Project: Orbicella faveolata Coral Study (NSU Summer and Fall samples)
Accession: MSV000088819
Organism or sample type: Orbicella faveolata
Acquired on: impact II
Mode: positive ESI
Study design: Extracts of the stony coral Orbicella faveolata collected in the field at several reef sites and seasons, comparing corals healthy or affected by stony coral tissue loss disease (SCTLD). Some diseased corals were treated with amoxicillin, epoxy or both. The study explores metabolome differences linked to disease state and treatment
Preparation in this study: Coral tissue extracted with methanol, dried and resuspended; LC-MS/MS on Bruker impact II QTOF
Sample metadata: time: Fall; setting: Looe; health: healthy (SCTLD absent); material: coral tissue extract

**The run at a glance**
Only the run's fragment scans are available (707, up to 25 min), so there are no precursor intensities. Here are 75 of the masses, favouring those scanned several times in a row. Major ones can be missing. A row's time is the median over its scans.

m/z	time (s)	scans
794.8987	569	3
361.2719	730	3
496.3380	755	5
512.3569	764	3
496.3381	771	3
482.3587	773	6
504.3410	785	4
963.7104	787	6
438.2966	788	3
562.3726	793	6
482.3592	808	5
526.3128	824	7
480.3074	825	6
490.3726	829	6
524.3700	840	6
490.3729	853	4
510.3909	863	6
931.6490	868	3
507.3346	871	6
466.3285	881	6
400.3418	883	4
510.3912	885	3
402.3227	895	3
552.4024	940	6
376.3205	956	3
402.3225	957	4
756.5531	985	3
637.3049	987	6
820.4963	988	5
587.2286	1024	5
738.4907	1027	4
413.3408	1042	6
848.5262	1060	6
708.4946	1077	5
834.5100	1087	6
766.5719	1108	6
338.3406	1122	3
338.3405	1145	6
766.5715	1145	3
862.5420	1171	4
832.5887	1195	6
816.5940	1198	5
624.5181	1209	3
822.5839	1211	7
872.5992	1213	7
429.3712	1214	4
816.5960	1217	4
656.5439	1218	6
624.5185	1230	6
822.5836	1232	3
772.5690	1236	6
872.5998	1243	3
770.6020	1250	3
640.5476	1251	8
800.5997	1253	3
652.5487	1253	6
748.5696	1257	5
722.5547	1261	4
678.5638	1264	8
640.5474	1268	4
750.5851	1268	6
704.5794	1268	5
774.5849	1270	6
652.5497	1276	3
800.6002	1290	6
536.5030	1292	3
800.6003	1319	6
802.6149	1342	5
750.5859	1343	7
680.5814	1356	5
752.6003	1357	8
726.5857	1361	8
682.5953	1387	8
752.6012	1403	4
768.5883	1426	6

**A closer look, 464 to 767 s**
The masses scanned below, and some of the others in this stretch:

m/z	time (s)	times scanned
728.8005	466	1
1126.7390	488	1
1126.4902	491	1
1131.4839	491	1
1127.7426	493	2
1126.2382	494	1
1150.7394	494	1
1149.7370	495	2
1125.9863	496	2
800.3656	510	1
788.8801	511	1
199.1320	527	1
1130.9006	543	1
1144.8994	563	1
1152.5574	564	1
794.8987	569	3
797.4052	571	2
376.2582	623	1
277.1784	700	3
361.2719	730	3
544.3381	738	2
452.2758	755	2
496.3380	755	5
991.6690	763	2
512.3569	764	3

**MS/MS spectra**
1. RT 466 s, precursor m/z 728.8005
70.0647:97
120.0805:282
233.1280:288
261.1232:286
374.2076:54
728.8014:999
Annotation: Small ions: 120.0805 C8H10N+, 70.0647 C4H8N+. Commonly read as 120.0805 (phenylalanine immonium), 70.0647 (proline immonium), though other structures fit. Formula: undetermined. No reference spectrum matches.

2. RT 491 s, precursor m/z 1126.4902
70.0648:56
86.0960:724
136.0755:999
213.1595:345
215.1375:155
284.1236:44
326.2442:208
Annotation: Small ions: 136.0755 C8H10NO+, 86.0960 C5H12N+, 70.0648 C4H8N+. Commonly read as 136.0755 (tyrosine immonium), 86.0960 (leucine or isoleucine immonium), though other structures fit. Formula: undetermined. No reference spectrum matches.

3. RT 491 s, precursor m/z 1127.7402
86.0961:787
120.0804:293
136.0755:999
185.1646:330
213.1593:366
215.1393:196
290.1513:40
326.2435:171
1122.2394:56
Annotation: Small ions: 136.0755 C8H10NO+, 120.0804 C8H10N+, 86.0961 C5H12N+. Commonly read as 136.0755 (tyrosine immonium), 120.0804 (phenylalanine immonium), 86.0961 (leucine or isoleucine immonium), though other structures fit. Formula: undetermined. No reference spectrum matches.

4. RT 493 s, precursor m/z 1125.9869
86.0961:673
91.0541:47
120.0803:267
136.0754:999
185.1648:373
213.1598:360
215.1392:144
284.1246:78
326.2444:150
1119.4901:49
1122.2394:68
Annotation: Small ions: 136.0754 C8H10NO+, 120.0803 C8H10N+, 86.0961 C5H12N+. Commonly read as 136.0754 (tyrosine immonium), 120.0803 (phenylalanine immonium), 86.0961 (leucine or isoleucine immonium), though other structures fit. Formula: undetermined. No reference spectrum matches.

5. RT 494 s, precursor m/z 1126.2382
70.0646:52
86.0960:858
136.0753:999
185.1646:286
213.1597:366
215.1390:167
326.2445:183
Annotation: Small ions: 136.0753 C8H10NO+, 86.0960 C5H12N+, 70.0646 C4H8N+. Commonly read as 136.0753 (tyrosine immonium), 86.0960 (leucine or isoleucine immonium), though other structures fit. Formula: undetermined. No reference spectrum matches.

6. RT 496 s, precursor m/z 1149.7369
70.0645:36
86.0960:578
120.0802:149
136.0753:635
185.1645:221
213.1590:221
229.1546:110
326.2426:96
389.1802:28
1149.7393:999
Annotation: Small ions: 136.0753 C8H10NO+, 120.0802 C8H10N+, 86.0960 C5H12N+, 70.0645 C4H8N+. Commonly read as 136.0753 (tyrosine immonium), 120.0802 (phenylalanine immonium), 86.0960 (leucine or isoleucine immonium), though other structures fit. Formula: undetermined. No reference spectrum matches.

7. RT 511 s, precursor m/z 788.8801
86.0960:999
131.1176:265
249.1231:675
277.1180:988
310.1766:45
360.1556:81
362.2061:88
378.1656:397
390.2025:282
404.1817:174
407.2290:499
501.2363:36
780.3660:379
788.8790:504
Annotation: Small ions: 131.1176 C6H15N2O+, 86.0960 C5H12N+. Commonly read as 86.0960 (leucine or isoleucine immonium), though other structures fit. Formula: undetermined. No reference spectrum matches.

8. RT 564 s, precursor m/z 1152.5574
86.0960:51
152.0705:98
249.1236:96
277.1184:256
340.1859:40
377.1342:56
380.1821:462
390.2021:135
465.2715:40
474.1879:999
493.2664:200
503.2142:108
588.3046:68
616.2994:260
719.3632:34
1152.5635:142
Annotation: Small ions: 152.0705 C8H10NO2+, 86.0960 C5H12N+. Formula: undetermined. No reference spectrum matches.

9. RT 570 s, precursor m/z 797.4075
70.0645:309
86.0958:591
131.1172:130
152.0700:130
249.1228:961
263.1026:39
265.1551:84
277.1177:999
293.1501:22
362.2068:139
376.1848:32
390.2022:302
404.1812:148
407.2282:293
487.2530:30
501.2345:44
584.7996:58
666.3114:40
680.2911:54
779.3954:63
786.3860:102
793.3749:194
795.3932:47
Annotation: Best ion formula, uncertain: C40H57N6O11+.
Peak formulas, by exact mass:
- 779.3954 = C40H55N6O10+ loss of H2O
- 680.2911 = C34H42N5O10+
- 404.1812 = C20H26N3O6+
- 362.2068 = C19H28N3O4+
- 265.1551 = C14H21N2O3+
- 249.1228 = C13H17N2O3+
- 152.0700 = C8H10NO2+
- 131.1172 = C6H15N2O+
- 86.0958 = C5H12N+
- 70.0645 = C4H8N+

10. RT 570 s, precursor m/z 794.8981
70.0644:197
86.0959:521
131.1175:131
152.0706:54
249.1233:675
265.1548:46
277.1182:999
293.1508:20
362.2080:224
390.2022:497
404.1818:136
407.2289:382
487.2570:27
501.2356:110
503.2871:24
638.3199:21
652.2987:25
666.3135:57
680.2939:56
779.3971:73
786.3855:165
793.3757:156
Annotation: Small ions: 152.0706 C8H10NO2+, 131.1175 C6H15N2O+, 86.0959 C5H12N+, 70.0644 C4H8N+. Commonly read as 86.0959 (leucine or isoleucine immonium), 70.0644 (proline immonium), though other structures fit. Formula: undetermined. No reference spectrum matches.

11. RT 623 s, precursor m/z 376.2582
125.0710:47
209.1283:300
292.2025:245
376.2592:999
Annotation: [M+H]+ of C21H33N3O3; best candidate, uncertain: CC(C)(C)C(=O)Nc1cc(NC(=O)C(C)(C)C)cc(NC(=O)C(C)(C)C)c1.
Peak formulas, by exact mass:
- 376.2592 = precursor
- 209.1283 = C11H17N2O2+
- 125.0710 = C6H9N2O+
Candidates for C21H33N3O3 [M+H]+, with the chance of each:
- CC(C)(C)C(=O)Nc1cc(NC(=O)C(C)(C)C)cc(NC(=O)C(C)(C)C)c1 (0.53)
- N-[3,5-bis(3-methylbutanoylamino)phenyl]-3-methylbutanamide, CC(C)CC(=O)Nc1cc(NC(=O)CC(C)C)cc(NC(=O)CC(C)C)c1 (0.12)
- something else (0.35)

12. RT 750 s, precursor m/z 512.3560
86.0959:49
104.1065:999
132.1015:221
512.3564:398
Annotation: [M+H]+ of C28H49NO7; a weak lead is LDGCC 18:3, CCC=CCC=CCC=CCCCCCCCC(=O)OCC(O)COC(OCC[N+](C)(C)C)C(=O)[O-] or something close to it. A better scan would help confirm this.
Peak formulas, by exact mass:
- 512.3564 = precursor
- 132.1015 = C6H14NO2+
- 104.1065 = C5H14NO+
- 86.0959 = C5H12N+
Candidates for C28H49NO7 [M+H]+, with the chance of each:
- LDGCC 18:3, CCC=CCC=CCC=CCCCCCCCC(=O)OCC(O)COC(OCC[N+](C)(C)C)C(=O)[O-] (0.25)
- something else (0.75)

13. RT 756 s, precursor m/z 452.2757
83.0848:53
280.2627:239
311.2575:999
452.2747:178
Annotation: Ion C21H43NO7P+, likely [M+H]+ of C21H42NO7P; structure open. Likely class: Glycerophospholipids.
Peak formulas, by exact mass:
- 452.2747 = precursor
- 311.2575 = C19H35O3+
- 280.2627 = C18H34NO+
- 83.0848 = C6H11+

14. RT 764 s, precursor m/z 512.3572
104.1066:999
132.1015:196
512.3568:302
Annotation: [M+H]+ of C28H49NO7; a weak lead is LDGCC 18:3, CCC=CCC=CCC=CCCCCCCCC(=O)OCC(O)COC(OCC[N+](C)(C)C)C(=O)[O-] or something close to it. A better scan would help confirm this.
Peak formulas, by exact mass:
- 512.3568 = precursor
- 132.1015 = C6H14NO2+
- 104.1066 = C5H14NO+
Candidates for C28H49NO7 [M+H]+, with the chance of each:
- LDGCC 18:3, CCC=CCC=CCC=CCCCCCCCC(=O)OCC(O)COC(OCC[N+](C)(C)C)C(=O)[O-] (0.25)
- something else (0.75)

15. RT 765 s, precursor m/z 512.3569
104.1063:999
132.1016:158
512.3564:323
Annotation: [M+H]+ of C28H49NO7; a weak lead is LDGCC 18:3, CCC=CCC=CCC=CCCCCCCCC(=O)OCC(O)COC(OCC[N+](C)(C)C)C(=O)[O-] or something close to it. A better scan would help confirm this.
Peak formulas, by exact mass:
- 512.3564 = precursor
- 132.1016 = C6H14NO2+
- 104.1063 = C5H14NO+
Candidates for C28H49NO7 [M+H]+, with the chance of each:
- LDGCC 18:3, CCC=CCC=CCC=CCCCCCCCC(=O)OCC(O)COC(OCC[N+](C)(C)C)C(=O)[O-] (0.25)
- something else (0.75)

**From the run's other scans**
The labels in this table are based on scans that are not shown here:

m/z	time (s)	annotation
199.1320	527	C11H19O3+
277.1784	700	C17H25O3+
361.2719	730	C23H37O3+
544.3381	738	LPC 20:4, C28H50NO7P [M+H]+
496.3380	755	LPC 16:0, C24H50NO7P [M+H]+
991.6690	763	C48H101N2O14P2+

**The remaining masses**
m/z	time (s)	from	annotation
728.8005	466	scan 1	not assigned
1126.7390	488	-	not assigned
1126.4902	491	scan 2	not assigned
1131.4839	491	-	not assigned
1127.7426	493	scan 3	not assigned
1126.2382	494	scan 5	not assigned
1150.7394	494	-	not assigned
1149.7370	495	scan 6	not assigned
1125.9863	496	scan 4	not assigned
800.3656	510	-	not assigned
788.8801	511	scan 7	not assigned
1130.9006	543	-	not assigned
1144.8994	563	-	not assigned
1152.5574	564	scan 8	not assigned
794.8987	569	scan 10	not assigned
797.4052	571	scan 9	tentatively C40H57N6O11+
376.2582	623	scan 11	tentatively CC(C)(C)C(=O)Nc1cc(NC(=O)C(C)(C)C)cc(NC(=O)C(C)(C)C)c1, C21H33N3O3 [M+H]+, usually a lab contaminant
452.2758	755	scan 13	probably C21H42NO7P [M+H]+
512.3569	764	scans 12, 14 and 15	tentatively LDGCC 18:3 or an isomer, C28H49NO7 [M+H]+